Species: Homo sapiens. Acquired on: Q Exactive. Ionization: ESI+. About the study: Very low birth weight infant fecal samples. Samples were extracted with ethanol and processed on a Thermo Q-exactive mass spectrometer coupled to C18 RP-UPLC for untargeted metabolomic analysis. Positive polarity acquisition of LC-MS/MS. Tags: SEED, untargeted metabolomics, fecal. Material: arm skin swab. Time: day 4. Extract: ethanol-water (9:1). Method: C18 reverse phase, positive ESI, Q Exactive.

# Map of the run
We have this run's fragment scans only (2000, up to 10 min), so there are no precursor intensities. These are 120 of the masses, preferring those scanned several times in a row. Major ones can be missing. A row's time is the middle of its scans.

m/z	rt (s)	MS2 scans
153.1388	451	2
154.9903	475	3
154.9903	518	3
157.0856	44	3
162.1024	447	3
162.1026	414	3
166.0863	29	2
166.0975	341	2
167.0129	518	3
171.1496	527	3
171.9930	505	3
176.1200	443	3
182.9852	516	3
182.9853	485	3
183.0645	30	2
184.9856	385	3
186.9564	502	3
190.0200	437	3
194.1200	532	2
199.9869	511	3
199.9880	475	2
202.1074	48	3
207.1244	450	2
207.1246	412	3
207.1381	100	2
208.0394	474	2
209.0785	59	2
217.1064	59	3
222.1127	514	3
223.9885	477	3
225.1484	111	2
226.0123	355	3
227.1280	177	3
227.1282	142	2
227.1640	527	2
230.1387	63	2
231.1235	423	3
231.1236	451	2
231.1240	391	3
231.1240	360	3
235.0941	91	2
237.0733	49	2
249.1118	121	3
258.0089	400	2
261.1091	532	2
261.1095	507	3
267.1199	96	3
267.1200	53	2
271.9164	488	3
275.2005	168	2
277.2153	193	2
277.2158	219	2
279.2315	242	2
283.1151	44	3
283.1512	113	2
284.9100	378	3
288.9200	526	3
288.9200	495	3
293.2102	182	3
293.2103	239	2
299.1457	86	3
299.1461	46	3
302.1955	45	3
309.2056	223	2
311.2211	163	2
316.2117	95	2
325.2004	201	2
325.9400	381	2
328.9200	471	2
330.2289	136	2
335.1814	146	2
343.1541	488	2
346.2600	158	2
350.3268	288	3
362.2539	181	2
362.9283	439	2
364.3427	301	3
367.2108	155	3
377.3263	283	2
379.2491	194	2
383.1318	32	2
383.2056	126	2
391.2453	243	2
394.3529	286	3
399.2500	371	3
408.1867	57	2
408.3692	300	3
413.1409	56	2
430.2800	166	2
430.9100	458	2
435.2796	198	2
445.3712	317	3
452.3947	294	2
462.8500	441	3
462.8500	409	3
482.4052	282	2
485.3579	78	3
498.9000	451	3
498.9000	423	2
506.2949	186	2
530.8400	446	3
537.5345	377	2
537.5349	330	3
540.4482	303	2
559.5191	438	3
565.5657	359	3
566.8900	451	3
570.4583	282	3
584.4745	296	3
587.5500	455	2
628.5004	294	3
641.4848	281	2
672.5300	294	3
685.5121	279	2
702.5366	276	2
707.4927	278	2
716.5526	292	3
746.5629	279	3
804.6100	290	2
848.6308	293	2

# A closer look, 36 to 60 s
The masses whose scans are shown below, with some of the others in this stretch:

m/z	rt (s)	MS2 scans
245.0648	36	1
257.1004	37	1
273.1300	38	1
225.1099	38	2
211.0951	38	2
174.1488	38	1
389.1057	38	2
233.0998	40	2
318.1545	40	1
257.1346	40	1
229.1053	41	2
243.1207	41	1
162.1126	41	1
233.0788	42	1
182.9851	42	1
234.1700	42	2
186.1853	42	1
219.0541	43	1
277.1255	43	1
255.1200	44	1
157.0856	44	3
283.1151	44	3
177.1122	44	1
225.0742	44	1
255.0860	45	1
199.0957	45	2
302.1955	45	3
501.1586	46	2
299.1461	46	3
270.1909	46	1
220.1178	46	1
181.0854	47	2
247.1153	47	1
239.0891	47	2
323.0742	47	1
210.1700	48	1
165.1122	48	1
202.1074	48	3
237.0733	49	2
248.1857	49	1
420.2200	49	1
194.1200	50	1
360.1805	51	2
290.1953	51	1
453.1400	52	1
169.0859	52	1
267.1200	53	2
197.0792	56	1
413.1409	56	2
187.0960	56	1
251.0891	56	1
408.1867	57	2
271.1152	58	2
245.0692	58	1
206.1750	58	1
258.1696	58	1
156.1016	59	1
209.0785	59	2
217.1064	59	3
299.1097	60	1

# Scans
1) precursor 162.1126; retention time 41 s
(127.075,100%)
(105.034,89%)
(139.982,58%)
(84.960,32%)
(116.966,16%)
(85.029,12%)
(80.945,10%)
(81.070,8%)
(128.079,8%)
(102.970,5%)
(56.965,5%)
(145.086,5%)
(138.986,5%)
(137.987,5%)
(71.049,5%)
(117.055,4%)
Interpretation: Likely formula C7H12O3 ([M+NH4]+, ion C7H16NO3+). Much of the strong signal is not assigned to this ion.

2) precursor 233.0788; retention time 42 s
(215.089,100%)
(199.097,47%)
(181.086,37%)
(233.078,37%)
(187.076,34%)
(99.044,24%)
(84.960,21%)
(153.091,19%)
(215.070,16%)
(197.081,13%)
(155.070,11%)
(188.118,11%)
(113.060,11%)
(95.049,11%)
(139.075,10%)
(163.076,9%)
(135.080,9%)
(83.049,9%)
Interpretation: Tentative composition C11H14NaO4+. This ion alone may not settle the call.

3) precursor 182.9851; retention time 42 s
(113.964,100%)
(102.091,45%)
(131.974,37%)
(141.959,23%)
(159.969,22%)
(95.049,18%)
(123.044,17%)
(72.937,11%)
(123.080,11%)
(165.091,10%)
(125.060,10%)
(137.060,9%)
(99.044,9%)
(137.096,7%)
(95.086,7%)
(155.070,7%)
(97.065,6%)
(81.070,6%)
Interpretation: Likely iron adduct ion: FeC5H7N2O2+. (p = 0.70)

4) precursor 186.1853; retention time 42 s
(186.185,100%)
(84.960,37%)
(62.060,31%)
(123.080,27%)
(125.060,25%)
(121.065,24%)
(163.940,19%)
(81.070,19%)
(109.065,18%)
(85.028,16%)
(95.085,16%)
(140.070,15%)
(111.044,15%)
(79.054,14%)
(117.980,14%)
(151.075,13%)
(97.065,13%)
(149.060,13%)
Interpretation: Likely formula C11H23NO ([M+H]+, ion C11H24NO+). Much of the strong signal is not assigned to this ion.

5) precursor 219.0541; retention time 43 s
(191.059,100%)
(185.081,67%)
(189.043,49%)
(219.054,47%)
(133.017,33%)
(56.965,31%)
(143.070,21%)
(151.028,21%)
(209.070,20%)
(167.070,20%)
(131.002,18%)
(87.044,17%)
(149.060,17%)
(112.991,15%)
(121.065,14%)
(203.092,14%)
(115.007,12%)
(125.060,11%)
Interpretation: Likely calcium adduct ion: CaC7H15O5+. A better scan would help confirm this. (p = 0.95)

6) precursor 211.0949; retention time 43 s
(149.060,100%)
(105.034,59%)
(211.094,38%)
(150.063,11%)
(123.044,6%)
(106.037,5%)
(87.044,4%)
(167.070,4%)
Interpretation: Tentatively 2-(2-Hydroxyethoxy)ethyl benzoate, O=C(OCCOCCO)c1ccccc1 or a related isomer (C11H14O4, [M+H]+). (p = 0.52). Likely class: Benzene and substituted derivatives.
Ranked candidates for C11H14O4 [M+H]+:
2-(2-Hydroxyethoxy)ethyl benzoate, O=C(OCCOCCO)c1ccccc1 0.43
none of these 0.57
Fragment ions:
211.094: precursor
167.070: C9H11O3+ loss of C2H4O
149.060: C9H9O2+ loss of C2H6O2
123.044: C7H7O2+ loss of C4H8O2
105.034: C7H5O+
87.044: C4H7O2+

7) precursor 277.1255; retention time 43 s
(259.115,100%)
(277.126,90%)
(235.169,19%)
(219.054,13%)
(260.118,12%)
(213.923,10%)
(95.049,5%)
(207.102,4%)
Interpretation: Likely formula C10H22O7 ([M+Na]+, ion C10H22NaO7+). A better scan would help confirm this. (p = 0.81).
Fragment ions:
277.126: precursor
259.115: C10H20NaO6+ loss of H2O
95.049: C6H7O+

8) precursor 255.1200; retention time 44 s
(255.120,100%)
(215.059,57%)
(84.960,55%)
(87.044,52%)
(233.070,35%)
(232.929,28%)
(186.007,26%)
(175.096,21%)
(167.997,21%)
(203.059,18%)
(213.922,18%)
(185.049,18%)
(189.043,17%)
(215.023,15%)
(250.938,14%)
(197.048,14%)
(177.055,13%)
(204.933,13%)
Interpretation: Tentative composition C11H20NaO5+. A better scan would help confirm this. Much of the strong signal is not assigned to this ion.

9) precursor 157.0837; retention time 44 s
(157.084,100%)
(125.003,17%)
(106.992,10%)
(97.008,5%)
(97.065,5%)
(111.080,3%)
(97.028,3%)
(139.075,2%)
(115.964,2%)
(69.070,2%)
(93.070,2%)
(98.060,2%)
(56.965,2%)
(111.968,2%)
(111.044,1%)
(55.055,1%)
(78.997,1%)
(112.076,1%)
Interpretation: Tentative composition C6H14NaO3+.

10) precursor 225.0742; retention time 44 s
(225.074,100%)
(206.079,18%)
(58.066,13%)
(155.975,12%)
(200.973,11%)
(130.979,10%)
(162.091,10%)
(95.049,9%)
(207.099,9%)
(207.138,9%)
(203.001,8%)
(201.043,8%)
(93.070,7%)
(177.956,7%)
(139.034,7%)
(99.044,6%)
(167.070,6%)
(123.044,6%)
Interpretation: Tentative composition C9H14NaO5+. A better scan would help confirm this.

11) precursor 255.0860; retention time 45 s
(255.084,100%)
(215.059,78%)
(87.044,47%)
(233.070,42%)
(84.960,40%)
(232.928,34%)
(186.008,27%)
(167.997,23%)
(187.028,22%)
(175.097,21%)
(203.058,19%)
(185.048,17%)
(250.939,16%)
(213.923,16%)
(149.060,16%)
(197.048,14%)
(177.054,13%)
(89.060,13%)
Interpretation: Tentative composition C10H16NaO6+. A better scan would help confirm this. Much of the strong signal is not assigned to this ion.

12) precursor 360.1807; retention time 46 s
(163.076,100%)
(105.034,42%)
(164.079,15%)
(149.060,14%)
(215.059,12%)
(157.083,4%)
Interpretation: [M+NH4]+ of C20H22O5; best candidate, uncertain: Di(propylene glycol) dibenzoate, CC(COCC(C)OC(=O)c1ccccc1)OC(=O)c1ccccc1. (p = 0.61). Likely class: Benzene and substituted derivatives.
Ranked candidates for C20H22O5 [M+NH4]+:
Di(propylene glycol) dibenzoate, CC(COCC(C)OC(=O)c1ccccc1)OC(=O)c1ccccc1 0.61
2-(2-benzoyloxypropoxy)propyl benzoate, CC(COC(=O)c1ccccc1)OCC(C)OC(=O)c1ccccc1 0.14
2-(1-benzoyloxypropan-2-yloxy)propyl benzoate, CC(COC(=O)c1ccccc1)OC(C)COC(=O)c1ccccc1 0.06
3-(3-benzoyloxypropoxy)propyl benzoate, O=C(OCCCOCCCOC(=O)c1ccccc1)c1ccccc1 0.04
none of these 0.15
Fragment ions:
215.059: C12H9NO3+•
163.076: C10H11O2+
149.060: C9H9O2+
105.034: C7H5O+

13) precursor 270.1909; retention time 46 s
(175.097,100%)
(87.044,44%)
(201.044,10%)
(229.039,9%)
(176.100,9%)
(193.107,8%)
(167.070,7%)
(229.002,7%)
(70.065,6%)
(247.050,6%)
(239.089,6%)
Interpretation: Tentative composition C11H28NO6+. (p = 0.51).
Fragment ions:
193.107: C8H17O5+
175.097: C8H15O4+
87.044: C4H7O2+

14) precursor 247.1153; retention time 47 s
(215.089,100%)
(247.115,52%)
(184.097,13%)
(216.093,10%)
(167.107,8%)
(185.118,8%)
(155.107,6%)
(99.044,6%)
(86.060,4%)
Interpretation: Tentative composition C9H20NaO6+. A better scan would help confirm this. (p = 0.76).
Fragment ions:
247.115: precursor
215.089: C8H16NaO5+ loss of CH4O
155.107: C9H15O2+
99.044: C5H7O2+

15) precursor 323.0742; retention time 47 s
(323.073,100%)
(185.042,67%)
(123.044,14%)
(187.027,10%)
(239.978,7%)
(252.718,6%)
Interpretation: Likely formula C13H16O8 ([M+Na]+, ion C13H16NaO8+). (p = 0.72).
Fragment ions:
323.073: precursor
185.042: C6H10NaO5+
123.044: C7H7O2+

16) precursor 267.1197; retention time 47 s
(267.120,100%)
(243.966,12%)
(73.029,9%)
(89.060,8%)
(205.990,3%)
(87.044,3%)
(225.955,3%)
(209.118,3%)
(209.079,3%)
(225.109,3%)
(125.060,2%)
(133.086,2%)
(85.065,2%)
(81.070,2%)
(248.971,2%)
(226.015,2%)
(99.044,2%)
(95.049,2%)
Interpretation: Likely formula C12H20O5 ([M+Na]+, ion C12H20NaO5+). (p = 0.78).
Fragment ions:
267.120: precursor
225.109: C10H18NaO4+ loss of C2H2O
209.118: C12H17O3+
209.079: C9H14NaO4+ loss of C3H6O
133.086: C6H13O3+
125.060: C7H9O2+
99.044: C5H7O2+
95.049: C6H7O+
89.060: C4H9O2+
87.044: C4H7O2+
85.065: C5H9O+
81.070: C6H9+
73.029: C3H5O2+

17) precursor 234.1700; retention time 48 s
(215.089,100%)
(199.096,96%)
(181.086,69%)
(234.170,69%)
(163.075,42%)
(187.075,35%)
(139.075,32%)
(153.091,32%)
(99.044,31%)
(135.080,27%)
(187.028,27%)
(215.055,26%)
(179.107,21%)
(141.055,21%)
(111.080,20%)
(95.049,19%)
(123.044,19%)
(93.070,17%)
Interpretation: Likely formula C11H20O4 ([M+NH4]+, ion C11H24NO4+). Much of the strong signal is not assigned to this ion.

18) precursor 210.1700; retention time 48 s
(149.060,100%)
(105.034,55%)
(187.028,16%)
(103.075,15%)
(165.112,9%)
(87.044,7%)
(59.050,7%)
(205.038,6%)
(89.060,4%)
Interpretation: Tentative composition C9H24NO4+. This spectrum alone may not be enough to confirm it. Much of the strong signal is not assigned to this ion.

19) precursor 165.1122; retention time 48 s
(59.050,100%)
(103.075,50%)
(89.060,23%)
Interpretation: Likely Triethylene glycol monomethyl ether, COCCOCCOCCO (C7H16O4, [M+H]+). (p = 0.75).
Ranked candidates for C7H16O4 [M+H]+:
Triethylene glycol monomethyl ether, COCCOCCOCCO 0.75
none of these 0.25
Fragment ions:
103.075: C5H11O2+ (*CCOCCOC)
89.060: C4H9O2+ loss of C3H8O2
59.050: C3H7O+

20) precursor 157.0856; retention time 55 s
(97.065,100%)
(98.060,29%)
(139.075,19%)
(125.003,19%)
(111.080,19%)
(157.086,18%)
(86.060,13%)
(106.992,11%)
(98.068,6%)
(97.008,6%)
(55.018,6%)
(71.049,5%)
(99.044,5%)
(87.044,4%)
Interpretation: Likely formula C8H12O3 ([M+H]+, ion C8H13O3+). (p = 0.86).
Ranked candidates for C8H12O3 [M+H]+:
6-(2-oxopropyl)oxan-2-one, CC(=O)CC1CCCC(=O)O1 0.14
5-butanoyloxolan-2-one, CCCC(=O)C1CCC(=O)O1 0.08
3-(3-oxobutyl)oxolan-2-one, CC(=O)CCC1CCOC1=O 0.04
none of these 0.74
Fragment ions:
157.086: precursor
139.075: C8H11O2+ loss of H2O
111.080: C7H11O+ loss of CH2O2
99.044: C5H7O2+ loss of C3H6O
97.065: C6H9O+ loss of C2H4O2
87.044: C4H7O2+ loss of C4H6O
71.049: C4H7O+ loss of C4H6O2
55.018: C3H3O+

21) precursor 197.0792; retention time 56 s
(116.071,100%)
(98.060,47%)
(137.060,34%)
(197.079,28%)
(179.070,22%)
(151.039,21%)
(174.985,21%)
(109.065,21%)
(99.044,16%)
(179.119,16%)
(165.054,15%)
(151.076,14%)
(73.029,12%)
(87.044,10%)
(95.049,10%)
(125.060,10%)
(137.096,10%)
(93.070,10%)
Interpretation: Likely formula C10H12O4 ([M+H]+, ion C10H13O4+). A better scan would help confirm this. (p = 0.82).
Fragment ions:
197.079: precursor
179.070: C10H11O3+ loss of H2O
165.054: C9H9O3+ loss of CH4O
151.076: C9H11O2+ loss of CH2O2
151.039: C8H7O3+ loss of C2H6O
137.060: C8H9O2+ loss of C2H4O2
125.060: C7H9O2+ loss of C3H4O2
109.065: C7H9O+ loss of C3H4O3
99.044: C5H7O2+ loss of C5H6O2
95.049: C6H7O+
93.070: C7H9+
87.044: C4H7O2+
73.029: C3H5O2+

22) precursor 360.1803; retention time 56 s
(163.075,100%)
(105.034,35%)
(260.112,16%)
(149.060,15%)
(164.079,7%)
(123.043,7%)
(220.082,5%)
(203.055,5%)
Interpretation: Likely formula C20H22O5 ([M+NH4]+, ion C20H26NO5+). (p = 0.76).
Ranked candidates for C20H22O5 [M+NH4]+:
Di(propylene glycol) dibenzoate, CC(COCC(C)OC(=O)c1ccccc1)OC(=O)c1ccccc1 0.17
2-(2-benzoyloxypropoxy)propyl benzoate, CC(COC(=O)c1ccccc1)OCC(C)OC(=O)c1ccccc1 0.12
3-(3-benzoyloxypropoxy)propyl benzoate, O=C(OCCCOCCCOC(=O)c1ccccc1)c1ccccc1 0.09
2-(1-benzoyloxypropan-2-yloxy)propyl benzoate, CC(COC(=O)c1ccccc1)OC(C)COC(=O)c1ccccc1 0.06
1-(1-benzoyloxypropoxy)propyl benzoate, CCC(OC(=O)c1ccccc1)OC(CC)OC(=O)c1ccccc1 0.04
none of these 0.52
Fragment ions:
163.075: C10H11O2+
149.060: C9H9O2+
123.043: C7H7O2+
105.034: C7H5O+

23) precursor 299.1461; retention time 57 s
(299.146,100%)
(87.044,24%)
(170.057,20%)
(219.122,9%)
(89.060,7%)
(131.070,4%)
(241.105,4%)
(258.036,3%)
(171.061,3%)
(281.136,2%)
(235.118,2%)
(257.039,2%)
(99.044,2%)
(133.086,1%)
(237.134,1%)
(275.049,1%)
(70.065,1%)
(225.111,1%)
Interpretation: Fragments with one fitting formula: 89.060 C4H9O2+, 87.044 C4H7O2+. Possible markers: 89.060 (polyethylene glycol unit). No confident formula. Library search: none.

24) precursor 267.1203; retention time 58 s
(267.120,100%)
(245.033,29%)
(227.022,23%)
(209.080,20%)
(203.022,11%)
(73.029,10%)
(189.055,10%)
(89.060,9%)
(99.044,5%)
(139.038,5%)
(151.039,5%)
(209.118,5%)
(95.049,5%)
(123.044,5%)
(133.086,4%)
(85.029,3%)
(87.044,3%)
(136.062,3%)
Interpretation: Likely formula C12H20O5 ([M+Na]+, ion C12H20NaO5+).

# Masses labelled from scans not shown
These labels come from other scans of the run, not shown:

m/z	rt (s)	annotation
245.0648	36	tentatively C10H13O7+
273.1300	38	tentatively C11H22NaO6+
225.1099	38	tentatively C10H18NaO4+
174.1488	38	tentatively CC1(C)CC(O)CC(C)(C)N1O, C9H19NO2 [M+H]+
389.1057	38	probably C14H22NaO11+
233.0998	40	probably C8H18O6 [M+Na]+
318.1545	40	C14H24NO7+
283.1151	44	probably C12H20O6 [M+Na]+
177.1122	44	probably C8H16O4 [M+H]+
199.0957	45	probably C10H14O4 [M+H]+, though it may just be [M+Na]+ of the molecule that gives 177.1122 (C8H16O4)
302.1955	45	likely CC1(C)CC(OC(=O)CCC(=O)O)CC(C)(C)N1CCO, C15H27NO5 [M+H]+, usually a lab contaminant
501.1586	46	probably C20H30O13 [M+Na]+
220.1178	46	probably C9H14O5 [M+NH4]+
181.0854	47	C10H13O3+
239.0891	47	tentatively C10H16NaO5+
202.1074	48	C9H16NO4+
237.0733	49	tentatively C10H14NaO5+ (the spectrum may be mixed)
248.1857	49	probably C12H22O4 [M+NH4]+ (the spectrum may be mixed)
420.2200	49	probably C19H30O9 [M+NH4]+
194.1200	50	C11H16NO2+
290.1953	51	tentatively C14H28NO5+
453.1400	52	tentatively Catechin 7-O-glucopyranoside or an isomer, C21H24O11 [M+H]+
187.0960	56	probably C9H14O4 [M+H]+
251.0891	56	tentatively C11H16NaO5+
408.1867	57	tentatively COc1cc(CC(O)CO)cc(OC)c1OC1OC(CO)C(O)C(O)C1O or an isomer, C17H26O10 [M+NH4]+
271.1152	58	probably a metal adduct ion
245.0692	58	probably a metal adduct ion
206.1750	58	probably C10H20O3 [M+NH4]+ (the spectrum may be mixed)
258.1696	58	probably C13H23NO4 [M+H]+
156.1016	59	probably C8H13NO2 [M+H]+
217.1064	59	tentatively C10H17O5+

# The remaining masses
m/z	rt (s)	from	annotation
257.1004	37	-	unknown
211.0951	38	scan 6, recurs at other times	tentatively 2-(2-Hydroxyethoxy)ethyl benzoate or an isomer, C11H14O4 [M+H]+, usually a lab contaminant (perhaps background, or a peak's tail)
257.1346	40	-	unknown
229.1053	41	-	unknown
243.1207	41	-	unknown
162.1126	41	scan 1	probably C7H12O3 [M+NH4]+ (the spectrum may be mixed)
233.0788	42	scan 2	tentatively C11H14NaO4+
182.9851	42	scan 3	probably an iron adduct ion
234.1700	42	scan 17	probably C11H20O4 [M+NH4]+ (the spectrum may be mixed)
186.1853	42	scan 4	probably C11H23NO [M+H]+ (the spectrum may be mixed)
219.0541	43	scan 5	probably a calcium adduct ion
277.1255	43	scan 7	probably C10H22O7 [M+Na]+
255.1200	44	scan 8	tentatively C11H20NaO5+ (the spectrum may be mixed)
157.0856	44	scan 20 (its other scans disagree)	probably C8H12O3 [M+H]+
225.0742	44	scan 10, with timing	probably [M+Na]+ of the molecule that gives 220.1178 (C9H14O5)
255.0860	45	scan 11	tentatively C10H16NaO6+ (the spectrum may be mixed)
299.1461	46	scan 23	unknown
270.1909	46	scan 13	tentatively C11H28NO6+
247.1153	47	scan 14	tentatively C9H20NaO6+
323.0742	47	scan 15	probably C13H16O8 [M+Na]+
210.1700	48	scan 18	tentatively C9H24NO4+ (the spectrum may be mixed)
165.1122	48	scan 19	likely Triethylene glycol monomethyl ether, C7H16O4 [M+H]+, usually a lab contaminant
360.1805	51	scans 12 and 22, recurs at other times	tentatively Di(propylene glycol) dibenzoate, C20H22O5 [M+NH4]+, usually a lab contaminant (perhaps background, or a peak's tail)
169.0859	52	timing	probably [M+H-H2O]+ of the molecule that gives 187.0960 (C9H14O4)
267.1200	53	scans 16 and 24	probably C12H20O5 [M+Na]+
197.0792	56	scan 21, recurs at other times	probably C10H12O4 [M+H]+ (perhaps background, or a peak's tail)
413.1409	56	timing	probably [M+Na]+ of the molecule that gives 408.1867 (tentatively COc1cc(CC(O)CO)cc(OC)c1OC1OC(CO)C(O)C(O)C1O or an isomer)
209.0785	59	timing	probably [M+Na]+ of the molecule that gives 187.0960 (C9H14O4)
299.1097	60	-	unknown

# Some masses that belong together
- At 46 s, 2 masses probably come from one molecule, C9H14O5: 220.1178 [M+NH4]+ and 225.0742 [M+Na]+.
- At 56 s, 3 masses probably come from one molecule, C9H14O4: 187.0960 [M+H]+, 209.0785 [M+Na]+ and 169.0859 [M+H-H2O]+.
- At 57 s, 2 masses probably come from one molecule, tentatively COc1cc(CC(O)CO)cc(OC)c1OC1OC(CO)C(O)C(O)C1O or an isomer (C17H26O10): 408.1867 [M+NH4]+ and 413.1409 [M+Na]+.